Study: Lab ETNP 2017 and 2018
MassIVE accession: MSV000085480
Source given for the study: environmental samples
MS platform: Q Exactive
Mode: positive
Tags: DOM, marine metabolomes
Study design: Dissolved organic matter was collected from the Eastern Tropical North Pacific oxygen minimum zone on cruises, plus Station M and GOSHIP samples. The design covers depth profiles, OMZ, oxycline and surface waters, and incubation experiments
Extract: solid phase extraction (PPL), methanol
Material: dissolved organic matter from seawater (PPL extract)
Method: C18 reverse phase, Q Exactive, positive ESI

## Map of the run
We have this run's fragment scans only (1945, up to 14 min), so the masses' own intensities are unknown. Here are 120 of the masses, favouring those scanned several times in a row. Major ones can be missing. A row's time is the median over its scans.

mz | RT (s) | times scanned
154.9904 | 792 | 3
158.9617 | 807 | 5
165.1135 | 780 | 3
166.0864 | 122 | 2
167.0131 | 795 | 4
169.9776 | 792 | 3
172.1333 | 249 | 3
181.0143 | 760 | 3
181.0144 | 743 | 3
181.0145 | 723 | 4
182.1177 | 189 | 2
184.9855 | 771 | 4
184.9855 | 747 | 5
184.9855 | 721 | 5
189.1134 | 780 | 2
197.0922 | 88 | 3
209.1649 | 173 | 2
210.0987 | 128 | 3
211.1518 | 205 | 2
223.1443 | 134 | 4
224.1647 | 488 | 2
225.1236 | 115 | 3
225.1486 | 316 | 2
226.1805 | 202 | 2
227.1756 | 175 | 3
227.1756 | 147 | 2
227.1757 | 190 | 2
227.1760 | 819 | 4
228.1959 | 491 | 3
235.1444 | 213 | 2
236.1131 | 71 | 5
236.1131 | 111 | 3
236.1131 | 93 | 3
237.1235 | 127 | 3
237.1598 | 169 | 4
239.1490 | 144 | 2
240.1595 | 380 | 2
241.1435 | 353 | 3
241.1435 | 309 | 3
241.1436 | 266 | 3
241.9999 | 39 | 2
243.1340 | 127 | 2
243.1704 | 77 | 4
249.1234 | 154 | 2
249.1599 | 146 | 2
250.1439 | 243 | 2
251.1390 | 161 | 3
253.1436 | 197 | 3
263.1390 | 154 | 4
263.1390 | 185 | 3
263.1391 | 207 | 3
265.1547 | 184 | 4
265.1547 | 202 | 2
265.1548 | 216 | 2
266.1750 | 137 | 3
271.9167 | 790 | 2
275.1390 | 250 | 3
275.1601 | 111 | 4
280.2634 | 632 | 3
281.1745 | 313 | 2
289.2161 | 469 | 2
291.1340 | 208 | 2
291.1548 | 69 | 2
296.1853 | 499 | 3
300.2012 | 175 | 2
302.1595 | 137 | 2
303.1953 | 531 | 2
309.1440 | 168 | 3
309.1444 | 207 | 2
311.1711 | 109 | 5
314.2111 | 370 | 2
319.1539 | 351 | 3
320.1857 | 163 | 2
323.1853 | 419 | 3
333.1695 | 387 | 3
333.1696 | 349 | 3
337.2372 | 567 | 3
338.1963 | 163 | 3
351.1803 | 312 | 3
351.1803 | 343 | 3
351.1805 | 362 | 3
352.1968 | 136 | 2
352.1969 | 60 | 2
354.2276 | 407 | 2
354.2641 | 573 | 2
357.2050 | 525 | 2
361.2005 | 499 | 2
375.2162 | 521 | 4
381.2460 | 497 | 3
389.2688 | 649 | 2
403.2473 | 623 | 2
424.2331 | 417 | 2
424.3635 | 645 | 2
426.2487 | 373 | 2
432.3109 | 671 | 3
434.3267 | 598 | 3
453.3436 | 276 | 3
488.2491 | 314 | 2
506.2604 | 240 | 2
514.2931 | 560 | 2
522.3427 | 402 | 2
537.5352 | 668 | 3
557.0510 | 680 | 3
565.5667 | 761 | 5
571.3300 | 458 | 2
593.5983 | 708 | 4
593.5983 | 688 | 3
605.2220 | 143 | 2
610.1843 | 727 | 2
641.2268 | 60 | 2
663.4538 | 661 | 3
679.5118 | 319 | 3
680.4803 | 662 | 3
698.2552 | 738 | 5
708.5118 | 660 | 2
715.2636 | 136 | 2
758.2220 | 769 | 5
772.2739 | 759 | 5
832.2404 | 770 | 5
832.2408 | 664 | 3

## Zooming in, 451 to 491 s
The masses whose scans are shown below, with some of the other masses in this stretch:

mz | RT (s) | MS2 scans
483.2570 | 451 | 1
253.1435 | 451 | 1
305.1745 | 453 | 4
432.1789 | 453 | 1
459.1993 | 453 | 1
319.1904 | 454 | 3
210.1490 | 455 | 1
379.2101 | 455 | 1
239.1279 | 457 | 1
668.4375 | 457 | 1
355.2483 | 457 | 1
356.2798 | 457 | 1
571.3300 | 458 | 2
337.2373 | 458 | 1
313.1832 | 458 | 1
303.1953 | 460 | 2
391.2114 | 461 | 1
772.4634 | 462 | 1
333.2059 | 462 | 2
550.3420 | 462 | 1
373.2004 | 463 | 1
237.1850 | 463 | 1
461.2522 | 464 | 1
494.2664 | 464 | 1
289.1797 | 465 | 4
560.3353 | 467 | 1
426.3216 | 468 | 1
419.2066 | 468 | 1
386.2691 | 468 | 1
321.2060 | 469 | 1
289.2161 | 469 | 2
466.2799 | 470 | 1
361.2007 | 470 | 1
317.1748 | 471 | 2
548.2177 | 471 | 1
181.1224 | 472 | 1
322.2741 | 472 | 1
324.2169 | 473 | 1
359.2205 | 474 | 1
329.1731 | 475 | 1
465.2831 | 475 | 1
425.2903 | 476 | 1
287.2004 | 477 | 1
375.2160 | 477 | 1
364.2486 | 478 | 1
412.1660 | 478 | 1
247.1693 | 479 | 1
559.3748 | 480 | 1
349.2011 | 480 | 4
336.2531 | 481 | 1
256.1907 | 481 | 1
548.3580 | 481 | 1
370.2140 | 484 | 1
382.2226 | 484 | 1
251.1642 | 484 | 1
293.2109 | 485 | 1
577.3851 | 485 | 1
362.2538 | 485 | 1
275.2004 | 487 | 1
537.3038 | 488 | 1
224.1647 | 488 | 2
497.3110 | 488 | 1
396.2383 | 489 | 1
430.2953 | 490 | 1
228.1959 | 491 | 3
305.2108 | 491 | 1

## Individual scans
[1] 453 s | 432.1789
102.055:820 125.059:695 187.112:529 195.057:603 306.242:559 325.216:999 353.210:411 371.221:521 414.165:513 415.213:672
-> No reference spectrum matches. No confident formula. Small ions: 125.059 C7H9O2+, 102.055 C4H8NO2+.

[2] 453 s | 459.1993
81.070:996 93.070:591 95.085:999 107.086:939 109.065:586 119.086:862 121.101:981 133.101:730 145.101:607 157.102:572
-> Ion C25H31O8+; neutral C25H30O8, RDBE 11; structure open.
Peak formulas, by exact mass: 81.070 C6H9+; 93.070 C7H9+; 95.085 C7H11+; 107.086 C8H11+; 109.065 C7H9O+; 119.086 C9H11+; 157.102 C12H13+

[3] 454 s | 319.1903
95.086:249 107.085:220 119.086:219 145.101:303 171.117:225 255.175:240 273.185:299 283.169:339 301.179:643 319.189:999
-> Ion formula C19H27O4+; adduct and structure open. Confidence 1.00.
Peak formulas, by exact mass: 95.086 C7H11+; 107.085 C8H11+; 119.086 C9H11+; 171.117 C13H15+ (loss of C6H12O4); 255.175 C18H23O+ (loss of CH2O2 + H2O); 273.185 C18H25O2+ (loss of CH2O2); 283.169 C19H23O2+ (loss of 2 H2O); 301.179 C19H25O3+ (loss of H2O); 319.189 C19H27O4+ (precursor)

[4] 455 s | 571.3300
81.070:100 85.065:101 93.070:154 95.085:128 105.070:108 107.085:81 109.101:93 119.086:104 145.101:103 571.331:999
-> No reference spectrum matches. Formula candidates: C30H51O8S+, score 0.79. If C30H51O8S+: peaks explained: 119.086 C9H11+, 109.101 C8H13+, 107.085 C8H11+, 105.070 C8H9+, 95.085 C7H11+, 93.070 C7H9+, 85.065 C5H9O+, 81.070 C6H9+.

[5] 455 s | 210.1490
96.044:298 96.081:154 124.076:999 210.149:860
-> Ion formula C12H20NO2+; adduct and structure open. Confidence 0.99.
Peak formulas, by exact mass: 96.044 C5H6NO+ (loss of C7H14O); 96.081 C6H10N+ (loss of C6H10O2); 124.076 C7H10NO+ (loss of C5H10O); 210.149 C12H20NO2+ (precursor)

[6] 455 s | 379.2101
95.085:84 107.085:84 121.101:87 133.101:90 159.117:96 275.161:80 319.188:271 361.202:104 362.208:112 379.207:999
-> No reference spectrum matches. No confident formula. Mass differences fit C2H4O2 to 319.188. Small ions: 107.085 C8H11+, 95.085 C7H11+.

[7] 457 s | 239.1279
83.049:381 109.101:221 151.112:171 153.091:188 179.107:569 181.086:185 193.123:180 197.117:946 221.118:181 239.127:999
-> Ion C13H19O4+, likely [M+H]+ of C13H18O4; structure open. Confidence 0.97.
Peak formulas, by exact mass: 83.049 C5H7O+ (loss of C8H12O3); 109.101 C8H13+ (loss of C5H6O4); 151.112 C10H15O+ (loss of C3H4O3); 153.091 C9H13O2+ (loss of C4H6O2); 179.107 C11H15O2+ (loss of C2H4O2); 181.086 C10H13O3+ (loss of C3H6O); 193.123 C12H17O2+ (loss of CH2O2); 197.117 C11H17O3+ (loss of C2H2O); 221.118 C13H17O3+ (loss of H2O); 239.127 C13H19O4+ (precursor)

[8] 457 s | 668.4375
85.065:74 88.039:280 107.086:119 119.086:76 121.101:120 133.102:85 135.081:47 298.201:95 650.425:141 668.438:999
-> Ion formula C36H62NO10+; adduct and structure open. Confidence 0.99.
Peak formulas, by exact mass: 85.065 C5H9O+; 88.039 C3H6NO2+; 107.086 C8H11+; 119.086 C9H11+; 135.081 C9H11O+; 298.201 C16H28NO4+; 650.425 C36H60NO9+ (loss of H2O); 668.438 C36H62NO10+ (precursor)

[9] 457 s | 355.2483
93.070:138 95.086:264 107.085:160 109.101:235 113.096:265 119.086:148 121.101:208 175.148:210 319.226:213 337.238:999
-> Ion C20H35O5+, likely [M+H]+ of C20H34O5; structure open. Confidence 0.80.
Peak formulas, by exact mass: 93.070 C7H9+; 95.086 C7H11+; 107.085 C8H11+; 109.101 C8H13+; 113.096 C7H13O+; 119.086 C9H11+; 175.148 C13H19+ (loss of C7H16O5); 319.226 C20H31O3+ (loss of 2 H2O); 337.238 C20H33O4+ (loss of H2O)

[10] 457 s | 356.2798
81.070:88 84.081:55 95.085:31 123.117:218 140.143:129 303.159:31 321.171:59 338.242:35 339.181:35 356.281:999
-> Ion C20H38NO4+, likely [M+H]+ of C20H37NO4; structure open. Confidence 0.96.
Peak formulas, by exact mass: 81.070 C6H9+; 84.081 C5H10N+; 95.085 C7H11+; 123.117 C9H15+; 140.143 C9H18N+; 356.281 C20H38NO4+ (precursor)

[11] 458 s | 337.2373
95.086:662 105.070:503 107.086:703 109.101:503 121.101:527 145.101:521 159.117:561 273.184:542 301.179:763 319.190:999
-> Elutes with scan 9, and together they fit one molecule, C20H34O5, as [M+H]+ there and [M+H-H2O]+ here. That would make the ion C20H33O4+.
Peak formulas, by exact mass: 95.086 C7H11+; 105.070 C8H9+; 107.086 C8H11+; 109.101 C8H13+; 273.184 C18H25O2+

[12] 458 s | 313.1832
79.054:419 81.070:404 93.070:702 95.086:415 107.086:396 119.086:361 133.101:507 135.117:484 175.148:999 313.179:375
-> Ion C17H29O3S+, likely [M+H]+ of C17H28O3S; structure open. Confidence 0.75.
Peak formulas, by exact mass: 79.054 C6H7+; 81.070 C6H9+; 93.070 C7H9+; 95.086 C7H11+; 107.086 C8H11+; 119.086 C9H11+ (loss of C8H18O3S); 135.117 C10H15+ (loss of C7H14O3S); 175.148 C13H19+ (loss of C4H10O3S)

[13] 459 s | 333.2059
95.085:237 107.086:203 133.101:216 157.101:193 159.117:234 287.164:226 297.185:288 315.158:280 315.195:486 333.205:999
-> Ion formula C20H29O4+; adduct and structure open. Confidence 1.00.
Peak formulas, by exact mass: 95.085 C7H11+; 107.086 C8H11+; 157.101 C12H13+ (loss of C8H16O4); 287.164 C18H23O3+ (loss of C2H6O); 297.185 C20H25O2+ (loss of 2 H2O); 315.195 C20H27O3+ (loss of H2O); 333.205 C20H29O4+ (precursor)

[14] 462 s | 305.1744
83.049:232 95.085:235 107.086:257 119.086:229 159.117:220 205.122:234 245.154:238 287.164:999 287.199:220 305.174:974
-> Ion formula C18H25O4+; adduct and structure open. Confidence 0.98.
Possible structures for C18H24O4 [M+H]+ (probability): CC(C=CC1(O)C(C)=C(C2CC2)C(=O)CC1(C)C)=CC(=O)O: 19%; C=C1CCC(C2CC(=O)OC2=O)C(=O)CCC2C1CC2(C)C: 11%; CC(=O)C=CC=C(C=CC1=C(C)CC(O)CC1(C)C)C(=O)O: 4%; CC(=O)C=CC=C(C)C=CC1=C(C(=O)O)CC(O)CC1(C)C: 3%; not listed: 63%
Peak formulas, by exact mass: 83.049 C5H7O+; 95.085 C7H11+; 107.086 C8H11+ (loss of C10H14O4); 119.086 C9H11+ (loss of C9H14O4); 205.122 C13H17O2+ (loss of C5H8O2); 245.154 C16H21O2+ (loss of C2H4O2); 287.164 C18H23O3+ (loss of H2O); 305.174 C18H25O4+ (precursor)

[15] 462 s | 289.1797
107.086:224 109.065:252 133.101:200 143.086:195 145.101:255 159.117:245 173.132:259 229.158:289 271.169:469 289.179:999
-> Ion formula C18H25O3+; adduct and structure open. Confidence 1.00.
Peak formulas, by exact mass: 107.086 C8H11+ (loss of C10H14O3); 109.065 C7H9O+ (loss of C11H16O2); 143.086 C11H11+ (loss of C7H14O3); 173.132 C13H17+ (loss of C5H8O3); 229.158 C16H21O+ (loss of C2H4O2); 271.169 C18H23O2+ (loss of H2O); 289.179 C18H25O3+ (precursor)

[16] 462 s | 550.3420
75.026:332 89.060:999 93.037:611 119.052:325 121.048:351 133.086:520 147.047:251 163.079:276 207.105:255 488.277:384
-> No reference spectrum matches. Formula candidates: C27H52NO8S+, score 0.09. Small ions: 89.060 C4H9O2+. Commonly read as 89.060 (polyethylene glycol unit), though other structures fit.

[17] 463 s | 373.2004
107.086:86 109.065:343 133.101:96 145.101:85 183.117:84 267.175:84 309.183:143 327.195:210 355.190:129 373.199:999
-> Ion C22H29O5+, likely [M+H]+ of C22H28O5; structure open. Confidence 0.84.
Peak formulas, by exact mass: 107.086 C8H11+; 109.065 C7H9O+; 183.117 C14H15+ (loss of C8H14O5); 267.175 C19H23O+ (loss of C3H6O4); 327.195 C21H27O3+ (loss of CH2O2); 355.190 C22H27O4+ (loss of H2O); 373.199 C22H29O5+ (precursor)

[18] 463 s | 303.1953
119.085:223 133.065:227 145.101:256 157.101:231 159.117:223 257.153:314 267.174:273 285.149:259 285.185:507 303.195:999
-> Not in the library, but it fragments like 3,8,12,16-tetramethyl-7,18-dioxatricyclo[13.3.0.06,8]octadeca-2,11,15-trien-17-one (CC1=CCCC2(C)OC2CCC(C)=CC2OC(=O)C(C)=C2CC1) offset by -14.0157 = -CH2. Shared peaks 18, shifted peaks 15. Likely C19H26O3, observed as [M+H]+. The scaffold is a hypothesis.
Peak formulas, by exact mass: 119.085 C9H11+ (loss of C10H16O3); 133.065 C9H9O+ (loss of C10H18O2); 157.101 C12H13+ (loss of C7H14O3); 267.174 C19H23O+ (loss of 2 H2O); 285.185 C19H25O2+ (loss of H2O); 303.195 C19H27O3+ (precursor)

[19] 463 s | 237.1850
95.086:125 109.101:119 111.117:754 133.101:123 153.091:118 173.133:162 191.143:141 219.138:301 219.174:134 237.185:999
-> Ion C15H25O2+, likely [M+H]+ of C15H24O2; structure open. Confidence 0.79.
Peak formulas, by exact mass: 95.086 C7H11+ (loss of C8H14O2); 109.101 C8H13+ (loss of C7H12O2); 111.117 C8H15+ (loss of C7H10O2); 153.091 C9H13O2+ (loss of C6H12); 173.133 C13H17+; 191.143 C13H19O+ (loss of C2H6O); 219.174 C15H23O+ (loss of H2O); 237.185 C15H25O2+ (precursor)

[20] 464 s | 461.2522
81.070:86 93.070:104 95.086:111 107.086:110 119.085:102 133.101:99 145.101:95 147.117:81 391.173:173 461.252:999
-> Ion formula C26H37O7+; adduct and structure open. Confidence 1.00.
Peak formulas, by exact mass: 81.070 C6H9+; 93.070 C7H9+; 95.086 C7H11+; 107.086 C8H11+; 119.085 C9H11+; 147.117 C11H15+; 461.252 C26H37O7+ (precursor)

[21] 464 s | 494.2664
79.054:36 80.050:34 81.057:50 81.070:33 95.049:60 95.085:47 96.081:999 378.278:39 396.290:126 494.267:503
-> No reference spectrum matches. Formula candidates: C26H41NO6P+, score 0.48. Mass differences fit H3PO4 to 396.290. Small ions: 96.081 C6H10N+, 95.049 C6H7O+.

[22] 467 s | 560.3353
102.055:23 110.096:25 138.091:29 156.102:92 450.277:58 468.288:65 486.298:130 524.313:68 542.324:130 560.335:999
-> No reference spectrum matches. Formula candidates: C28H51NO8P+, score 0.77; C33H47NNaO5+, score 0.14. If right, neutral C28H50NO8P, [M+H]+. If C28H51NO8P+: fragments: 542.324 C28H49NO7P+, 524.313 C28H47NO6P+, 486.298 C25H45NO6P+, 468.288 C25H43NO5P+, 450.277 C25H41NO4P+, 156.102 C8H14NO2+, 138.091 C8H12NO+, 110.096 C7H12N+, 102.055 C4H8NO2+. Mass differences fit H2O to 542.324, 2 H2O to 524.313.

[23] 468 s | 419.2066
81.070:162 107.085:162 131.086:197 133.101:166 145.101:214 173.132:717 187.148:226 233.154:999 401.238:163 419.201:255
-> Ion C23H31O7+, likely [M+H]+ of C23H30O7; structure open. Confidence 0.72.
Peak formulas, by exact mass: 81.070 C6H9+; 107.085 C8H11+; 131.086 C10H11+; 173.132 C13H17+; 187.148 C14H19+; 233.154 C15H21O2+ (loss of C8H10O5)

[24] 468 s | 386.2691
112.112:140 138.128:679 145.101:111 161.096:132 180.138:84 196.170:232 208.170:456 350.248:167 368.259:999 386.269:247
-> Ion formula C24H36NO3+; adduct and structure open. Confidence 1.00.
Peak formulas, by exact mass: 112.112 C7H14N+; 138.128 C9H16N+; 161.096 C11H13O+; 180.138 C11H18NO+; 196.170 C12H22NO+ (loss of C12H14O2); 208.170 C13H22NO+ (loss of C11H14O2); 350.248 C24H32NO+ (loss of 2 H2O); 368.259 C24H34NO2+ (loss of H2O); 386.269 C24H36NO3+ (precursor)

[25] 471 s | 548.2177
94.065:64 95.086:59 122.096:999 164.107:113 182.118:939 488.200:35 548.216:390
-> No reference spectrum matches. Formula candidates: C33H30N3O5+, score 0.22. Small ions: 164.107 C10H14NO+, 122.096 C8H12N+, 95.086 C7H11+, 94.065 C6H8N+.

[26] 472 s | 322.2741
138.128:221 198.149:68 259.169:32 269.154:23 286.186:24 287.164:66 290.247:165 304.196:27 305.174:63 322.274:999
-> Ion C20H36NO2+, likely [M+H]+ of C20H35NO2; structure open. Confidence 0.85.
Peak formulas, by exact mass: 138.128 C9H16N+ (loss of C11H20O2); 198.149 C11H20NO2+ (loss of C9H16); 290.247 C19H32NO+ (loss of CH4O); 322.274 C20H36NO2+ (precursor)

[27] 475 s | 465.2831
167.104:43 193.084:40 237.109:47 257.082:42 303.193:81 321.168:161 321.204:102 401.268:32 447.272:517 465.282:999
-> Ion C24H42NaO7+, likely [M+Na]+ of C24H42O7; structure open. Confidence 0.94.
Peak formulas, by exact mass: 167.104 C8H16NaO2+; 193.084 C9H14NaO3+; 237.109 C11H18NaO4+; 303.193 C17H28NaO3+ (loss of C7H14O4); 321.168 C16H26NaO5+ (loss of C8H16O2); 321.204 C17H30NaO4+ (loss of C7H12O3); 447.272 C24H40NaO6+ (loss of H2O); 465.282 C24H42NaO7+ (precursor)

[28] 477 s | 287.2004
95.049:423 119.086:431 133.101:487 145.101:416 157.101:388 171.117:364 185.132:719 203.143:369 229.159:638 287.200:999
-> Ion formula C19H27O2+; adduct and structure open. Confidence 1.00.
Peak formulas, by exact mass: 95.049 C6H7O+ (loss of C13H20O); 119.086 C9H11+ (loss of C10H16O2); 157.101 C12H13+ (loss of C7H14O2); 171.117 C13H15+ (loss of C6H12O2); 185.132 C14H17+ (loss of C5H10O2); 203.143 C14H19O+ (loss of C5H8O); 229.159 C16H21O+ (loss of C3H6O); 287.200 C19H27O2+ (precursor)

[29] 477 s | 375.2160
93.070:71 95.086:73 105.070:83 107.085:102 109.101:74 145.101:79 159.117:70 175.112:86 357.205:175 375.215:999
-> Ion formula C22H31O5+; adduct and structure open. Confidence 0.99.
Peak formulas, by exact mass: 93.070 C7H9+; 95.086 C7H11+; 105.070 C8H9+; 107.085 C8H11+; 109.101 C8H13+; 175.112 C12H15O+; 357.205 C22H29O4+ (loss of H2O); 375.215 C22H31O5+ (precursor)

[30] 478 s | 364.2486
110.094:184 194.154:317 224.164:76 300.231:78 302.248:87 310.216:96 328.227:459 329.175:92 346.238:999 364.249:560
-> Ion C21H34NO4+, likely [M+H]+ of C21H33NO4; structure open. Confidence 0.87.
Possible structures for C21H33NO4 [M+H]+ (probability): Cardiopetalidine, CCN1CC2(C)CCC(O)C34C5CC6CCC(O)(C5C6O)C(O)(CC23)C14: 18%; not listed: 82%
Peak formulas, by exact mass: 194.154 C12H20NO+ (loss of C9H14O3); 224.164 C13H22NO2+ (loss of C8H12O2); 300.231 C20H30NO+ (loss of CH2O2 + H2O); 302.248 C20H32NO+ (loss of CH2O3); 310.216 C21H28NO+ (loss of 3 H2O); 328.227 C21H30NO2+ (loss of 2 H2O); 346.238 C21H32NO3+ (loss of H2O); 364.249 C21H34NO4+ (precursor)

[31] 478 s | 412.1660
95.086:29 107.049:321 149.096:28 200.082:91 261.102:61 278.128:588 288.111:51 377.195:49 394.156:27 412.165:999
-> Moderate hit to Coelenteramide, O=C(Cc1ccc(O)cc1)Nc1ncc(-c2ccc(O)cc2)nc1Cc1ccccc1; C25H21N3O3 as [M+H]+. The formula is firmer than the structure.
Peak formulas, by exact mass: 107.049 C7H7O+; 200.082 C11H10N3O+; 261.102 C17H13N2O+ (loss of C8H9NO2); 278.128 C17H16N3O+ (loss of C8H6O2); 394.156 C25H20N3O2+ (loss of H2O); 412.165 C25H22N3O3+ (precursor)

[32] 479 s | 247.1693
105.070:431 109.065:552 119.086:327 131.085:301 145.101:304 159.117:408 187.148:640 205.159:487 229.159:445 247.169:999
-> Ion formula C16H23O2+; adduct and structure open. Confidence 1.00.
Peak formulas, by exact mass: 105.070 C8H9+ (loss of C8H14O2); 109.065 C7H9O+ (loss of C9H14O); 119.086 C9H11+ (loss of C7H12O2); 131.085 C10H11+ (loss of C6H12O2); 187.148 C14H19+ (loss of C2H4O2); 205.159 C14H21O+ (loss of C2H2O); 229.159 C16H21O+ (loss of H2O); 247.169 C16H23O2+ (precursor)

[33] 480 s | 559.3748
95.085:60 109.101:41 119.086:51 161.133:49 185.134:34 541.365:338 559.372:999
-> Tentative composition C32H51N2O6+. Confidence 0.65.
Possible structures for C32H50N2O6 [M+H]+ (probability): CC1CCC2(OC1)OC1CC3C4CCC5CC(NC(=O)CC(=O)NCCO)CCC5(C)C4CC(=O)C3(C)C1C2C: 22%; CC(=O)OC1CC2(C)C(N)(CC(O)C3C4(C)CCC(O)C(N)C4CCC32C)C1=C(C(=O)O)C1CCC(=C(C)C)C1: 4%; not listed: 74%
Peak formulas, by exact mass: 95.085 C7H11+; 109.101 C8H13+; 119.086 C9H11+; 161.133 C12H17+; 541.365 C32H49N2O5+ (loss of H2O); 559.372 C32H51N2O6+ (precursor)

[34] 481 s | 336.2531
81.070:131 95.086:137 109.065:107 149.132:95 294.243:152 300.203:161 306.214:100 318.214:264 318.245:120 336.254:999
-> Ion formula C20H34NO3+; adduct and structure open. Confidence 0.91.
Peak formulas, by exact mass: 81.070 C6H9+; 95.086 C7H11+; 109.065 C7H9O+; 149.132 C11H17+ (loss of C9H17NO3); 294.243 C18H32NO2+ (loss of C2H2O); 336.254 C20H34NO3+ (precursor)

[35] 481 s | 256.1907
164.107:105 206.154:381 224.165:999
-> Ion C14H26NO3+, likely [M+H]+ of C14H25NO3; structure open. Confidence 0.96.
Peak formulas, by exact mass: 206.154 C13H20NO+; 224.165 C13H22NO2+ (loss of CH4O)

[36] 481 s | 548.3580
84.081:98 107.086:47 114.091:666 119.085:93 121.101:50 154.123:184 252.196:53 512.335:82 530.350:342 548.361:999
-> Ion C31H50NO7+, likely [M+H]+ of C31H49NO7; structure open. Confidence 0.83.
Peak formulas, by exact mass: 84.081 C5H10N+; 107.086 C8H11+; 114.091 C6H12NO+; 119.085 C9H11+; 154.123 C9H16NO+; 252.196 C15H26NO2+; 548.361 C31H50NO7+ (precursor)

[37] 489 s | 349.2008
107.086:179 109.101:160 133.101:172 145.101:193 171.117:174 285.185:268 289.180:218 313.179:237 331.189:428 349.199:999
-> Ion C20H29O5+, likely [M+H]+ of C20H28O5; structure open. Confidence 0.90.
Peak formulas, by exact mass: 107.086 C8H11+; 109.101 C8H13+; 171.117 C13H15+ (loss of C7H14O5); 285.185 C19H25O2+ (loss of CH2O2 + H2O); 289.180 C18H25O3+ (loss of C2H4O2); 313.179 C20H25O3+ (loss of 2 H2O); 331.189 C20H27O4+ (loss of H2O); 349.199 C20H29O5+ (precursor)

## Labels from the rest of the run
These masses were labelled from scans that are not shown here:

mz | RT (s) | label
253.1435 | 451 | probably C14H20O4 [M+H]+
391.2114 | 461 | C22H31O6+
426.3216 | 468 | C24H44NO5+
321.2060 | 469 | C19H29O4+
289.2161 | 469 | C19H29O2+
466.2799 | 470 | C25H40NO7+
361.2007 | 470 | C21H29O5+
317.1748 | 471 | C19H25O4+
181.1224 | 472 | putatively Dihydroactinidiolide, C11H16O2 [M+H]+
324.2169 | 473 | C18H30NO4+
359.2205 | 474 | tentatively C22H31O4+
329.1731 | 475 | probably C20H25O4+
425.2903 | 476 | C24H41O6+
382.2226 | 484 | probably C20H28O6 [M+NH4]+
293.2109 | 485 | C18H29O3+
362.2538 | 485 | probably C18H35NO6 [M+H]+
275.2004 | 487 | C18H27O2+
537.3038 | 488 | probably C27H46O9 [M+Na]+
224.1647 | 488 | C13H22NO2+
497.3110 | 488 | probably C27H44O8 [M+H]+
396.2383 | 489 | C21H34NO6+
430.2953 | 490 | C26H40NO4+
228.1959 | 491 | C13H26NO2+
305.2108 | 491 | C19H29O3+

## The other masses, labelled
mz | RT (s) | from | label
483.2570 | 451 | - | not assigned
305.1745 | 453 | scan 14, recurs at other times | C18H25O4+ (perhaps background, or a peak's tail)
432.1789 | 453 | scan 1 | not assigned
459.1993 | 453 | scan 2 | C25H31O8+
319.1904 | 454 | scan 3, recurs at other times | C19H27O4+ (perhaps background, or a peak's tail)
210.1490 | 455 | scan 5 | C12H20NO2+
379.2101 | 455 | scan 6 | not assigned
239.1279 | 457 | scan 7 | probably C13H18O4 [M+H]+
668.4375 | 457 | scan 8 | C36H62NO10+
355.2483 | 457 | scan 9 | probably C20H34O5 [M+H]+
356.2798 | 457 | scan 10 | probably C20H37NO4 [M+H]+
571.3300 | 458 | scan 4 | not assigned
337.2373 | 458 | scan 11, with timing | probably [M+H-H2O]+ of the molecule that gives 355.2483 (C20H34O5)
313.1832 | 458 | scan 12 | probably C17H28O3S [M+H]+
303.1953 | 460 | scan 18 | probably C19H26O3 [M+H]+
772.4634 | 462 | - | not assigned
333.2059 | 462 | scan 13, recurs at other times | C20H29O4+ (perhaps background, or a peak's tail)
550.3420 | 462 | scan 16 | not assigned
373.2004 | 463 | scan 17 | probably C22H28O5 [M+H]+
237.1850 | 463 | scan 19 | probably C15H24O2 [M+H]+
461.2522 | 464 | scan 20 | C26H37O7+
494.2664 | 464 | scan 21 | not assigned
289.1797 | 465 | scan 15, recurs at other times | C18H25O3+ (perhaps background, or a peak's tail)
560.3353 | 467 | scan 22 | not assigned
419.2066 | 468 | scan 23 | probably C23H30O7 [M+H]+
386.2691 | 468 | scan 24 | C24H36NO3+
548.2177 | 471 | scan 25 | not assigned
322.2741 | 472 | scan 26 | probably C20H35NO2 [M+H]+
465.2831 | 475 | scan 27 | probably C24H42O7 [M+Na]+
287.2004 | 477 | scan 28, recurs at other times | C19H27O2+ (perhaps background, or a peak's tail)
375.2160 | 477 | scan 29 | C22H31O5+
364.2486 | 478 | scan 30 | probably C21H33NO4 [M+H]+
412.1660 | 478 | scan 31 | tentatively Coelenteramide or an isomer, C25H21N3O3 [M+H]+
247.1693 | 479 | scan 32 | C16H23O2+
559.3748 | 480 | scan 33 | tentatively C32H51N2O6+
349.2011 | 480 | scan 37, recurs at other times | probably C20H28O5 [M+H]+ (perhaps background, or a peak's tail)
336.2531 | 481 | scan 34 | C20H34NO3+
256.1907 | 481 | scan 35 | probably C14H25NO3 [M+H]+
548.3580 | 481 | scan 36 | probably C31H49NO7 [M+H]+
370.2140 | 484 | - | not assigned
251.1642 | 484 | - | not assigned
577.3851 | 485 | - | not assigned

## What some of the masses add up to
- At 457 s, 2 masses probably come from one molecule, C20H34O5: 355.2483 [M+H]+ and 337.2373 [M+H-H2O]+.